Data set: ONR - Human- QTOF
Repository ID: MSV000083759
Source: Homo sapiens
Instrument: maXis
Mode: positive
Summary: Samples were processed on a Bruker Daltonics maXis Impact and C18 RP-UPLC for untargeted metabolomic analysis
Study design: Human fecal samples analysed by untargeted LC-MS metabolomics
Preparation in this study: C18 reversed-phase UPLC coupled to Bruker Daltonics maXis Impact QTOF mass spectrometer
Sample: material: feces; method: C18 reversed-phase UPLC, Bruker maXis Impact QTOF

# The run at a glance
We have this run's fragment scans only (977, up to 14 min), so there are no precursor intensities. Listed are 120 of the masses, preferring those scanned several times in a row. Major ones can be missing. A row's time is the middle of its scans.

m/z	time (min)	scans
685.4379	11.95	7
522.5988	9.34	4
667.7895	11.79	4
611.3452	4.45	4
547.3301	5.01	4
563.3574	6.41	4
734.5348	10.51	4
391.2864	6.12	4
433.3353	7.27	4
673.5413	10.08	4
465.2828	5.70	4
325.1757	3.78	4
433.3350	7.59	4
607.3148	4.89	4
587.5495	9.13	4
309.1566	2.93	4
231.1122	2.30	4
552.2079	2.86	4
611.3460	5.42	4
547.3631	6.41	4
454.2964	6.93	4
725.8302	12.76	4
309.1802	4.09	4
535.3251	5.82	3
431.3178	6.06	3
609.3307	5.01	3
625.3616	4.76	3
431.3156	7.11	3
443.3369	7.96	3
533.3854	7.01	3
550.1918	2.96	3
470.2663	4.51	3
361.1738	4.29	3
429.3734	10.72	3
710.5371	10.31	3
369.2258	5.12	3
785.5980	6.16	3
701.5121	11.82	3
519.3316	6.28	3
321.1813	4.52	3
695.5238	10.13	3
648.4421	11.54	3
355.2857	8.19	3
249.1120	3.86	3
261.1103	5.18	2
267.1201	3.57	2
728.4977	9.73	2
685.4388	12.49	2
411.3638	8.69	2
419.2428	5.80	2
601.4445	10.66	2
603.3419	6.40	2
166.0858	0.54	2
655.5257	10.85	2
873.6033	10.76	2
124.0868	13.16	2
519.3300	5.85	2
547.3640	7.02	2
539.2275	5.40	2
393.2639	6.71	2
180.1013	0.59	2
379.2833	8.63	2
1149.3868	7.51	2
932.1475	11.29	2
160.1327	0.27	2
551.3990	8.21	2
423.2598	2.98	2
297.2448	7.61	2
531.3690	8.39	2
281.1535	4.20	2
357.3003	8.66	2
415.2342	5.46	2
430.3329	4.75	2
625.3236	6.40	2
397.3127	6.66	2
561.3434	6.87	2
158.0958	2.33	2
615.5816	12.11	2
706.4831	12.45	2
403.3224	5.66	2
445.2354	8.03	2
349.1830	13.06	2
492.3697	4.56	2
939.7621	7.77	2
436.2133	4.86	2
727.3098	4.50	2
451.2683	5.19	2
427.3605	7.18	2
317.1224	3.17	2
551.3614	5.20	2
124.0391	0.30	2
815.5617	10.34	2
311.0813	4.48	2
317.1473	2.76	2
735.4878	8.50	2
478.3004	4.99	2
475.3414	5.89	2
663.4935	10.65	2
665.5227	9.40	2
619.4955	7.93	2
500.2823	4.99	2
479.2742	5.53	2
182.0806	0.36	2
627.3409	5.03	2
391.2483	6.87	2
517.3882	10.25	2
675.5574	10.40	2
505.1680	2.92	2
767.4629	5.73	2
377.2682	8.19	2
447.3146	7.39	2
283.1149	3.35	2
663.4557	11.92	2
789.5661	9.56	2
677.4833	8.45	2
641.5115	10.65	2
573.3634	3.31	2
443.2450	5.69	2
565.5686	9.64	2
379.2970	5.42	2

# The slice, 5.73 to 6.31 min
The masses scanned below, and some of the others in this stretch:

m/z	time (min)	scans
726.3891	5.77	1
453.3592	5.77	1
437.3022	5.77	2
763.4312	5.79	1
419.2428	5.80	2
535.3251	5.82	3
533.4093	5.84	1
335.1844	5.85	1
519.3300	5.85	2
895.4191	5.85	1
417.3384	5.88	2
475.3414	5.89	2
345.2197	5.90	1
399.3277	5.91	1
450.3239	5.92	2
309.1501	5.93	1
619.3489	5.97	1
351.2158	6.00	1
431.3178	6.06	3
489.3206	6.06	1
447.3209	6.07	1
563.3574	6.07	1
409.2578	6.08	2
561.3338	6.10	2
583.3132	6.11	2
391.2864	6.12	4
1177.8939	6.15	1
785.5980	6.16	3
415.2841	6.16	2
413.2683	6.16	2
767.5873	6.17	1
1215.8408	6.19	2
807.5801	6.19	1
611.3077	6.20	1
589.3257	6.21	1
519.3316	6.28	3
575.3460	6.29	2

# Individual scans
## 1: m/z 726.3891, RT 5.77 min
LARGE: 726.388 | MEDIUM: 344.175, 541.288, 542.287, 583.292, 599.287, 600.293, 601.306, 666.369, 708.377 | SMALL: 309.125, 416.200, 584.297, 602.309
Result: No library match. Formula candidates: C40H56NO11+, score 0.42. Mass differences fit H2O to 708.377, C2H4O2 to 666.369.

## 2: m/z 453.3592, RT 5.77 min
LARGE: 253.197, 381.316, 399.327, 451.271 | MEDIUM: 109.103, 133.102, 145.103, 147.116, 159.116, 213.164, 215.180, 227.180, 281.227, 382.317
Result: [M+H]+ of C27H48O5: 5beta-cholestane-3alpha,7alpha,12alpha,24,26-pentol, CC(CO)C(O)CCC(C)C1CCC2C3C(O)CC4CC(O)CCC4(C)C3CC(O)C12C, or an isomer much like it. Class: Steroids and steroid derivatives.
Peak formulas, by exact mass:
- 399.327 C27H43O2+
- 381.316 C27H41O+
- 227.180 C17H23+
- 215.180 C16H23+
- 213.164 C16H21+
- 159.116 C12H15+
- 147.116 C11H15+
- 145.103 C11H13+
- 133.102 C10H13+
- 109.103 C8H13+

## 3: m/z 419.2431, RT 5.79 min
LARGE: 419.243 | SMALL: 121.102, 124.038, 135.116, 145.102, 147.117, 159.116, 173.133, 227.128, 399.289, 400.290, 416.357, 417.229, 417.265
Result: Best ion formula, uncertain: C24H35O6+. This scan alone may not settle the call.
Peak formulas, by exact mass:
- 419.243 C24H35O6+ (precursor)
- 227.128 C12H19O4+
- 173.133 C13H17+
- 159.116 C12H15+
- 147.117 C11H15+
- 145.102 C11H13+
- 135.116 C10H15+
- 121.102 C9H13+

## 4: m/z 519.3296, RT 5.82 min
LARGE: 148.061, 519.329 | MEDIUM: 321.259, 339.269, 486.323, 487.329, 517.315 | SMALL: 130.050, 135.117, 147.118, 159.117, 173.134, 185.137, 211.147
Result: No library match. No formula scored well. Mass differences fit C6H12O6 to 339.269.

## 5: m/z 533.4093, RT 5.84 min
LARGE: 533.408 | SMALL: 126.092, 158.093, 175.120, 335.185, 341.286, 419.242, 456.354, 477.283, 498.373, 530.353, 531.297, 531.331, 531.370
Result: Tentatively argininolithocholic acid, CC(CCC(=O)NC(CCCNC(=N)N)C(=O)O)C1CCC2C3CCC4CC(O)CCC4(C)C3CCC12C or a related isomer (C30H52N4O4, [M+H]+).
Peak formulas, by exact mass:
- 533.408 C30H53N4O4+ (precursor)
- 498.373 C30H48N3O3+
- 456.354 C29H46NO3+
- 341.286 C24H37O+
- 175.120 C6H15N4O2+
- 158.093 C6H12N3O2+
- 126.092 C7H12NO+

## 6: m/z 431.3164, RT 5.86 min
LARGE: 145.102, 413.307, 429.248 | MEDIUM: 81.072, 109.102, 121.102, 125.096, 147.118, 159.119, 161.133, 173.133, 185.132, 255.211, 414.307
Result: Ion formula C27H43O4+; adduct and structure open. Class: Steroids and steroid derivatives.
Peak formulas, by exact mass:
- 413.307 C27H41O3+
- 255.211 C19H27+
- 185.132 C14H17+
- 173.133 C13H17+
- 161.133 C12H17+
- 159.119 C12H15+
- 147.118 C11H15+
- 145.102 C11H13+
- 125.096 C8H13O+
- 121.102 C9H13+
- 109.102 C8H13+

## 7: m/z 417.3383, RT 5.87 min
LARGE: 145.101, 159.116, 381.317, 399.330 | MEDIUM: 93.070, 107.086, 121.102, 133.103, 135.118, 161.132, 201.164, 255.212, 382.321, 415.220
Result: Likely formula C27H48O5 ([M+H-2H2O]+, ion C27H45O3+). Class: Steroids and steroid derivatives.
Peak formulas, by exact mass:
- 399.330 C27H43O2+
- 381.317 C27H41O+
- 255.212 C19H27+
- 201.164 C15H21+
- 161.132 C12H17+
- 159.116 C12H15+
- 145.101 C11H13+
- 135.118 C10H15+
- 133.103 C10H13+
- 121.102 C9H13+
- 107.086 C8H11+
- 93.070 C7H9+
Possible structures for C27H48O5 [M+H-2H2O]+ (probability):
- 6% CC(CO)CC(O)CC(C)C1CCC2C3C(O)CC4CC(O)CCC4(C)C3CC(O)C12C
- 5% Latimerol, CC(CCCC(CO)CO)C1CCC2C3C(O)CC4CC(O)CCC4(C)C3CC(O)C12C
- 4% 5beta-Bufol, CC(CCCC(C)(O)CO)C1CCC2C3C(O)CC4CC(O)CCC4(C)C3CC(O)C12C
- 85% none of these

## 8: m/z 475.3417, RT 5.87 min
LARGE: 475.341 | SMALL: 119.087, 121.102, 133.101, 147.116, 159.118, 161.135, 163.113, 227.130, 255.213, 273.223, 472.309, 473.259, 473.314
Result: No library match. No formula scored well. By mass alone: 121.102 C9H13+.

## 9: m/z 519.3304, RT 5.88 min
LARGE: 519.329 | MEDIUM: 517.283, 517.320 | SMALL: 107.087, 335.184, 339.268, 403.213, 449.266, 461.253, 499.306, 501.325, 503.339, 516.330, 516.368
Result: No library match. No formula scored well. By mass alone: 107.087 C8H11+.

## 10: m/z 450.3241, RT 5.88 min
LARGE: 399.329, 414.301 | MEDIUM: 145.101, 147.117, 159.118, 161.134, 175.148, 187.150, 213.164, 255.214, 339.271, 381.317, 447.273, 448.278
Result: Ion formula C26H44NO5+; adduct and structure open. Class: Steroids and steroid derivatives.
Peak formulas, by exact mass:
- 414.301 C26H40NO3+
- 339.271 C24H35O+
- 255.214 C19H27+
- 213.164 C16H21+
- 187.150 C14H19+
- 175.148 C13H19+
- 161.134 C12H17+
- 159.118 C12H15+
- 147.117 C11H15+
- 145.101 C11H13+

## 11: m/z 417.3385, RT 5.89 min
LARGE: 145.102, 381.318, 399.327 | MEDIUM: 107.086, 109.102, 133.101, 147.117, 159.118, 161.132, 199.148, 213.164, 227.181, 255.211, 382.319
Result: Likely formula C27H48O5 ([M+H-2H2O]+, ion C27H45O3+). Class: Steroids and steroid derivatives.
Peak formulas, by exact mass:
- 399.327 C27H43O2+
- 381.318 C27H41O+
- 255.211 C19H27+
- 227.181 C17H23+
- 213.164 C16H21+
- 199.148 C15H19+
- 161.132 C12H17+
- 159.118 C12H15+
- 147.117 C11H15+
- 145.102 C11H13+
- 133.101 C10H13+
- 109.102 C8H13+
- 107.086 C8H11+
Possible structures for C27H48O5 [M+H-2H2O]+ (probability):
- 6% CC(CO)CC(O)CC(C)C1CCC2C3C(O)CC4CC(O)CCC4(C)C3CC(O)C12C
- 5% Latimerol, CC(CCCC(CO)CO)C1CCC2C3C(O)CC4CC(O)CCC4(C)C3CC(O)C12C
- 4% 5beta-Bufol, CC(CCCC(C)(O)CO)C1CCC2C3C(O)CC4CC(O)CCC4(C)C3CC(O)C12C
- 85% none of these

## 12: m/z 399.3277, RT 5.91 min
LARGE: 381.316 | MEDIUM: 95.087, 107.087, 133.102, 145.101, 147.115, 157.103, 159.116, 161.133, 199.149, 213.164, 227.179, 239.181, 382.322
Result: Ion formula C27H43O2+; adduct and structure open. Class: Steroids and steroid derivatives.
Peak formulas, by exact mass:
- 381.316 C27H41O+
- 239.181 C18H23+
- 227.179 C17H23+
- 213.164 C16H21+
- 199.149 C15H19+
- 161.133 C12H17+
- 159.116 C12H15+
- 157.103 C12H13+
- 145.101 C11H13+
- 133.102 C10H13+
- 107.087 C8H11+
- 95.087 C7H11+

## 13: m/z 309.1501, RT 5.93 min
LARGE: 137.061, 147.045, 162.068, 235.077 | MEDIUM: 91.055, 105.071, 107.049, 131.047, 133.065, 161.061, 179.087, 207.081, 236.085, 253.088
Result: Best ion formula, uncertain: C20H21O3+.
Peak formulas, by exact mass:
- 253.088 C16H13O3+
- 235.077 C16H11O2+
- 207.081 C15H11O+
- 179.087 C14H11+
- 161.061 C10H9O2+
- 147.045 C9H7O2+
- 137.061 C8H9O2+
- 133.065 C9H9O+
- 107.049 C7H7O+
- 105.071 C8H9+
- 91.055 C7H7+

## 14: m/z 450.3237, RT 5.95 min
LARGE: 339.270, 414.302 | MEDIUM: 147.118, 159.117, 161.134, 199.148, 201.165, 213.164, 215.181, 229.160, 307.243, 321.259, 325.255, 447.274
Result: [M+H]+ of C26H43NO5, probably Glycoursodeoxycholic acid, CC(CCC(=O)NCC(=O)O)C1CCC2C3C(O)CC4CC(O)CCC4(C)C3CCC12C. Class: Steroids and steroid derivatives.
Peak formulas, by exact mass:
- 414.302 C26H40NO3+
- 339.270 C24H35O+
- 325.255 C23H33O+
- 321.259 C24H33+
- 307.243 C23H31+
- 229.160 C16H21O+
- 215.181 C16H23+
- 213.164 C16H21+
- 201.165 C15H21+
- 199.148 C15H19+
- 161.134 C12H17+
- 159.117 C12H15+
- 147.118 C11H15+
Possible structures for C26H43NO5 [M+H]+ (probability):
- 80% Glycoursodeoxycholic acid, CC(CCC(=O)NCC(=O)O)C1CCC2C3C(O)CC4CC(O)CCC4(C)C3CCC12C
- 3% glycodeoxycholic acid, CC(CCC(=O)NCC(=O)O)C1CCC2C3CCC4CC(O)CCC4(C)C3CC(O)C12C
- 17% none of these

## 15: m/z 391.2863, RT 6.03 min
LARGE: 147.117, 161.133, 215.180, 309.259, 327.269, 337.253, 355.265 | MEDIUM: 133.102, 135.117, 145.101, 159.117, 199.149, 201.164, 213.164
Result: Putatively 12-Ketolithocholic acid (C24H38O4, [M+H]+): CC(CCC(=O)O)C1CCC2C3CCC4CC(O)CCC4(C)C3CC(=O)C12C. Compound class: Steroids and steroid derivatives.
Peak formulas, by exact mass:
- 355.265 C24H35O2+
- 337.253 C24H33O+
- 327.269 C23H35O+
- 309.259 C23H33+
- 215.180 C16H23+
- 213.164 C16H21+
- 201.164 C15H21+
- 199.149 C15H19+
- 161.133 C12H17+
- 159.117 C12H15+
- 147.117 C11H15+
- 145.101 C11H13+
- 135.117 C10H15+
- 133.102 C10H13+

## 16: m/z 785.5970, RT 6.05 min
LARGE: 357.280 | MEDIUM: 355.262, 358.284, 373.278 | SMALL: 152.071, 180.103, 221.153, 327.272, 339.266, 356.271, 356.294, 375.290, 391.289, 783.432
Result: Ion formula C48H81O8+; adduct and structure open. Class: Steroids and steroid derivatives.
Peak formulas, by exact mass:
- 391.289 C24H39O4+
- 375.290 C24H39O3+
- 373.278 C24H37O3+
- 357.280 C24H37O2+
- 355.262 C24H35O2+
- 339.266 C24H35O+
- 327.272 C23H35O+
- 221.153 C14H21O2+
Possible structures for C24H40O4 [2M+H]+ (probability):
- 20% ChenoDeoxyCholic acid, CC(CCC(=O)O)C1CCC2C3C(O)CC4CC(O)CCC4(C)C3CCC12C
- 12% Deoxycholic acid, CC(CCC(=O)O)C1CCC2C3CCC4CC(O)CCC4(C)C3CC(O)C12C
- 11% 1beta,3alpha-Dihydroxy-5beta-cholan-24-oic Acid, CC(CCC(=O)O)C1CCC2C3CCC4CC(O)CC(O)C4(C)C3CCC12C
- 7% Hyodeoxycholic acid, CC(CCC(=O)O)C1CCC2C3CC(O)C4CC(O)CCC4(C)C3CCC12C
- 6% 3beta,4beta-Dihydroxy-5beta-cholan-24-oic acid, CC(CCC(=O)O)C1CCC2C3CCC4C(O)C(O)CCC4(C)C3CCC12C
- 44% none of these

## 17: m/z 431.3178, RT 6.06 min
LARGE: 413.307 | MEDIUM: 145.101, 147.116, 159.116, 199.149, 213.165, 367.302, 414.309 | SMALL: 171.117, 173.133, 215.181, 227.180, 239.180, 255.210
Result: Level 2: C27H46O6 | [M+H-2H2O]+ | CC(CCCC(CO)C(=O)O)C1CCC2C3C(O)CC4CC(O)CCC4(C)C3CC(O)C12C.
Peak formulas, by exact mass:
- 413.307 C27H41O3+
- 255.210 C19H27+
- 239.180 C18H23+
- 227.180 C17H23+
- 215.181 C16H23+
- 213.165 C16H21+
- 199.149 C15H19+
- 173.133 C13H17+
- 171.117 C13H15+
- 159.116 C12H15+
- 147.116 C11H15+
- 145.101 C11H13+

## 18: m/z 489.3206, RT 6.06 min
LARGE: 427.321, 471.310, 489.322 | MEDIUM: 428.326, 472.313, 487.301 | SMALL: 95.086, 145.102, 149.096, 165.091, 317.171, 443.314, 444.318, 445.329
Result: Best ion formula, uncertain: C27H46NaO6+.
Peak formulas, by exact mass:
- 489.322 C27H46NaO6+ (precursor)
- 471.310 C27H44NaO5+
- 445.329 C26H46NaO4+
- 443.314 C26H44NaO4+
- 427.321 C26H44NaO3+
- 317.171 C17H26NaO4+
- 165.091 C10H13O2+
- 149.096 C10H13O+
- 145.102 C11H13+
- 95.086 C7H11+

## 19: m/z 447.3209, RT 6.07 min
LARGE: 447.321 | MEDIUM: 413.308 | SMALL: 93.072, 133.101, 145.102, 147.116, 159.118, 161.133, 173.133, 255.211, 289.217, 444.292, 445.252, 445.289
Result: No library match. No formula scored well.

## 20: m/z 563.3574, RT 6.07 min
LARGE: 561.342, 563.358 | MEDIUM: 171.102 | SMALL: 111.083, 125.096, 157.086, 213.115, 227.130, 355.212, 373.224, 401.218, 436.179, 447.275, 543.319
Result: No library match. Formula candidates: C32H51O8+, score 0.22; C30H52NaO8+, score 0.11. By mass alone: 111.083 C7H11O+.

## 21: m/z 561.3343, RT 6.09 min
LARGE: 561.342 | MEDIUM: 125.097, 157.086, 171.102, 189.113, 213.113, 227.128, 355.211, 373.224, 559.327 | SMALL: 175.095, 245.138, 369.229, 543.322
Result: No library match. No formula scored well. Mass differences fit H2O to 543.322.

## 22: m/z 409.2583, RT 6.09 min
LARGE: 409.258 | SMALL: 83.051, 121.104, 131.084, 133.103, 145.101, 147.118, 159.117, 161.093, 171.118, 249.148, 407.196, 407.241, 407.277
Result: Best ion formula, uncertain: C21H38NaO6+. This scan alone may not settle the call.
Peak formulas, by exact mass:
- 409.258 C21H38NaO6+ (precursor)
- 249.148 C13H22NaO3+
- 171.118 C13H15+
- 161.093 C9H14NaO+
- 159.117 C12H15+
- 147.118 C11H15+
- 133.103 C10H13+
- 83.051 C5H7O+

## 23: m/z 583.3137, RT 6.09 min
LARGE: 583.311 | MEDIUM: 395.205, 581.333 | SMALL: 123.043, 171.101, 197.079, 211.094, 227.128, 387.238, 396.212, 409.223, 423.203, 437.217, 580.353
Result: Likely formula C28H48O11 ([M+Na]+, ion C28H48NaO11+). This scan alone may not settle the call.
Peak formulas, by exact mass:
- 583.311 C28H48NaO11+ (precursor)
- 437.217 C21H34NaO8+
- 423.203 C20H32NaO8+
- 211.094 C9H16NaO4+

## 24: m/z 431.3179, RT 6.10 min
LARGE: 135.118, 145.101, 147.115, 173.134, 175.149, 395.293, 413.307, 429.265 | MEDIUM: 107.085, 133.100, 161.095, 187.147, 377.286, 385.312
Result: Ion formula C27H43O4+; adduct and structure open. Class: Steroids and steroid derivatives.
Peak formulas, by exact mass:
- 413.307 C27H41O3+
- 395.293 C27H39O2+
- 385.312 C26H41O2+
- 377.286 C27H37O+
- 187.147 C14H19+
- 175.149 C13H19+
- 173.134 C13H17+
- 145.101 C11H13+
- 135.118 C10H15+
- 133.100 C10H13+
- 107.085 C8H11+

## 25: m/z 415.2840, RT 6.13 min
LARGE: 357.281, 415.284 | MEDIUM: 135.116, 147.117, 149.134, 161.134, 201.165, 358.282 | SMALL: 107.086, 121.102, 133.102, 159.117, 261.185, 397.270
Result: Putatively ChenoDeoxyCholic acid (C24H40O4, [M+Na]+): C1(O)CC2CC(O)CCC2(C)C2CCC3(C)C(C(C)CCC(=O)O)CCC3C12 The spectrum does not separate it from Isodeoxycholic acid (CC(CCC(=O)O)C1CCC2C3C(O)CC4CCCCC4(C)C3CC(O)C12C). (Lipids and lipid-like molecules > Steroids and steroid derivatives).
Peak formulas, by exact mass:
- 415.284 C24H40NaO4+ (precursor)
- 397.270 C24H38NaO3+
- 201.165 C15H21+
- 161.134 C12H17+
- 159.117 C12H15+
- 149.134 C11H17+
- 147.117 C11H15+
- 133.102 C10H13+
- 121.102 C9H13+
- 107.086 C8H11+

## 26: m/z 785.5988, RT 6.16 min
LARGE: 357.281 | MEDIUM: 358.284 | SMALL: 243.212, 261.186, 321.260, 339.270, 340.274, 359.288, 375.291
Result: Comes out with scan 25, and together they fit one molecule, C24H40O4, as [M+Na]+ there and [2M+H]+ here. So this ion is probably C48H81O8+.
Peak formulas, by exact mass:
- 375.291 C24H39O3+
- 357.281 C24H37O2+
- 339.270 C24H35O+

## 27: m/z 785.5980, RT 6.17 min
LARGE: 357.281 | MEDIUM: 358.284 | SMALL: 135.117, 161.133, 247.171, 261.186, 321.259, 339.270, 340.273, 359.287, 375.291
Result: Comes out with scan 25, and together they fit one molecule, C24H40O4, as [M+Na]+ there and [2M+H]+ here. So this ion is probably C48H81O8+.
Peak formulas, by exact mass:
- 375.291 C24H39O3+
- 357.281 C24H37O2+
- 339.270 C24H35O+

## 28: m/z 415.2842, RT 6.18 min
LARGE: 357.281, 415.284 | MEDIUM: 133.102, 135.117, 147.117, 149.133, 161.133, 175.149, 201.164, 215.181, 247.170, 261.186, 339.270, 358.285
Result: Putatively ChenoDeoxyCholic acid (C24H40O4, [M+Na]+): C12(C)CCC(O)CC1CC(O)C1C2CCC2(C)C(C(C)CCC(=O)O)CCC12 Alternative with the same formula: Deoxycholic acid (CC(CCC(=O)O)C1CCC2C3CCC4CC(O)CCC4(C)C3CC(O)C12C). (Steroids and steroid derivatives).
Peak formulas, by exact mass:
- 415.284 C24H40NaO4+ (precursor)
- 261.186 C17H25O2+
- 215.181 C16H23+
- 175.149 C13H19+
- 161.133 C12H17+
- 149.133 C11H17+
- 147.117 C11H15+
- 135.117 C10H15+
- 133.102 C10H13+

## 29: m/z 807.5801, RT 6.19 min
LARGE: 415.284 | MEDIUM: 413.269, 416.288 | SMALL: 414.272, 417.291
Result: Comes out with scan 25, and together they fit one molecule, C24H40O4, as [M+Na]+ there and [2M+Na]+ here. The ion is then C48H80NaO8+.

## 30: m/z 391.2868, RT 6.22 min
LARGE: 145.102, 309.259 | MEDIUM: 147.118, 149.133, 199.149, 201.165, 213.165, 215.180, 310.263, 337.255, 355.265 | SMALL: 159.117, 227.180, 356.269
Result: Putatively 12-Ketolithocholic acid (C24H38O4, [M+H]+): CC(CCC(=O)O)C1CCC2C3CCC4CC(O)CCC4(C)C3CC(=O)C12C. (Lipids and lipid-like molecules > Steroids and steroid derivatives).
Peak formulas, by exact mass:
- 355.265 C24H35O2+
- 337.255 C24H33O+
- 309.259 C23H33+
- 227.180 C17H23+
- 215.180 C16H23+
- 213.165 C16H21+
- 201.165 C15H21+
- 199.149 C15H19+
- 159.117 C12H15+
- 149.133 C11H17+
- 147.118 C11H15+
- 145.102 C11H13+

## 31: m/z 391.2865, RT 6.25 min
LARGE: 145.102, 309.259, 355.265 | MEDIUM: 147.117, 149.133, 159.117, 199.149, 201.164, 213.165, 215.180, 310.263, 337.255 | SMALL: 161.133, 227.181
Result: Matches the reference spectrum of 12-Ketolithocholic acid. Formula C24H38O4, ion [M+H]+, structure CC(CCC(=O)O)C1CCC2C3CCC4CC(O)CCC4(C)C3CC(=O)C12C. Compound class: Lipids and lipid-like molecules > Steroids and steroid derivatives.
Peak formulas, by exact mass:
- 355.265 C24H35O2+
- 337.255 C24H33O+
- 309.259 C23H33+
- 227.181 C17H23+
- 215.180 C16H23+
- 213.165 C16H21+
- 201.164 C15H21+
- 199.149 C15H19+
- 161.133 C12H17+
- 159.117 C12H15+
- 149.133 C11H17+
- 147.117 C11H15+
- 145.102 C11H13+

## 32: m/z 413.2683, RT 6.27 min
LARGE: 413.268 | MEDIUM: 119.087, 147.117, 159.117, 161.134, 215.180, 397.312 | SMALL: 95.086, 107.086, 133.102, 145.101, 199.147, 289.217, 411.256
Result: This mass peaks at the same time as that of scan 15, and the two masses fit one molecule, C24H38O4, as [M+H]+ there and [M+Na]+ here. So this ion is probably C24H38NaO4+.
Peak formulas, by exact mass:
- 413.268 C24H38NaO4+ (precursor)
- 161.134 C12H17+
- 147.117 C11H15+
- 145.101 C11H13+
- 133.102 C10H13+
- 119.087 C9H11+
- 107.086 C8H11+
- 95.086 C7H11+
Possible structures for C24H38O4 [M+Na]+ (probability):
- 27% Apocholic acid, CC(CCC(=O)O)C1CCC2=C3CCC4CC(O)CCC4(C)C3CC(O)C21C
- 18% 7alpha-hydroxy-3-oxo-5beta-cholan-24-oate, CC(CCC(=O)O)C1CCC2C3C(O)CC4CC(=O)CCC4(C)C3CCC12C
- 12% CC(CCC(=O)O)C1CCC2C3CC(=O)C4CC(O)CCC4(C)C3CCC12C
- 43% none of these

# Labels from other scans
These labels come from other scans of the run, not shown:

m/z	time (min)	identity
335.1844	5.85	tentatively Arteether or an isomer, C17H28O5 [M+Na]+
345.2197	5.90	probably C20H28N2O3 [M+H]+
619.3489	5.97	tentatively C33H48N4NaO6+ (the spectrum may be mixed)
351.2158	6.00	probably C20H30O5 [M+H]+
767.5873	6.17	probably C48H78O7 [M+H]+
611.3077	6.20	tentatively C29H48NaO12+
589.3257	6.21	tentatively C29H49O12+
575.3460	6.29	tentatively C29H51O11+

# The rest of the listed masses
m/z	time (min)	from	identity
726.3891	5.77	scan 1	unassigned
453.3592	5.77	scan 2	5beta-cholestane-3alpha,7alpha,12alpha,24,26-pentol or an isomer, C27H48O5 [M+H]+
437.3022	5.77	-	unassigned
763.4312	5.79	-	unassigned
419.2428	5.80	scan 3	tentatively C24H35O6+
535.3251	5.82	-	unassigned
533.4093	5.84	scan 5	tentatively argininolithocholic acid or an isomer, C30H52N4O4 [M+H]+
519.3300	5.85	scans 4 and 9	unassigned
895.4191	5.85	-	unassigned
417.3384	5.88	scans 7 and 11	probably C27H48O5 [M+H-2H2O]+
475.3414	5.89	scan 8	unassigned
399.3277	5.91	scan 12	C27H43O2+
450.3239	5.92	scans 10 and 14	likely Glycoursodeoxycholic acid, C26H43NO5 [M+H]+
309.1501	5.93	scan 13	tentatively C20H21O3+
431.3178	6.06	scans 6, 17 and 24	putatively CC(CCCC(CO)C(=O)O)C1CCC2C3C(O)CC4CC(O)CCC4(C)C3CC(O)C12C, C27H46O6 [M+H-2H2O]+
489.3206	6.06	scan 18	tentatively C27H46NaO6+
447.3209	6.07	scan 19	unassigned
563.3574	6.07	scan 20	unassigned
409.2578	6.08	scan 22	tentatively C21H38NaO6+
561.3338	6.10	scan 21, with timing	probably [M+H]+ of the molecule that gives 583.3132 (C28H48O11)
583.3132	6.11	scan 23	probably C28H48O11 [M+Na]+
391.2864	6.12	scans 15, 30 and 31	putatively 12-Ketolithocholic acid, C24H38O4 [M+H]+
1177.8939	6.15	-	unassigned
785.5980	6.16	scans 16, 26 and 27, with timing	probably [2M+H]+ of the molecule that gives 415.2841 (putatively ChenoDeoxyCholic acid or an isomer)
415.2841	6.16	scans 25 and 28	putatively ChenoDeoxyCholic acid or an isomer, C24H40O4 [M+Na]+
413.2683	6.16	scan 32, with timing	probably [M+Na]+ of the molecule that gives 391.2864 (putatively 12-Ketolithocholic acid)
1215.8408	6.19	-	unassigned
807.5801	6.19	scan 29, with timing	probably [2M+Na]+ of the molecule that gives 415.2841 (putatively ChenoDeoxyCholic acid or an isomer)
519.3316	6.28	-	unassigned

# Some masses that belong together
- At 6.11 min, 2 masses probably come from one molecule, C28H48O11: 583.3132 [M+Na]+ and 561.3338 [M+H]+.
- At 6.12 min, 2 masses probably come from one molecule, putatively 12-Ketolithocholic acid (C24H38O4): 391.2864 [M+H]+ and 413.2683 [M+Na]+.
- At 6.16 min, 3 masses probably come from one molecule, putatively ChenoDeoxyCholic acid or an isomer (C24H40O4): 415.2841 [M+Na]+, 785.5980 [2M+H]+ and 807.5801 [2M+Na]+.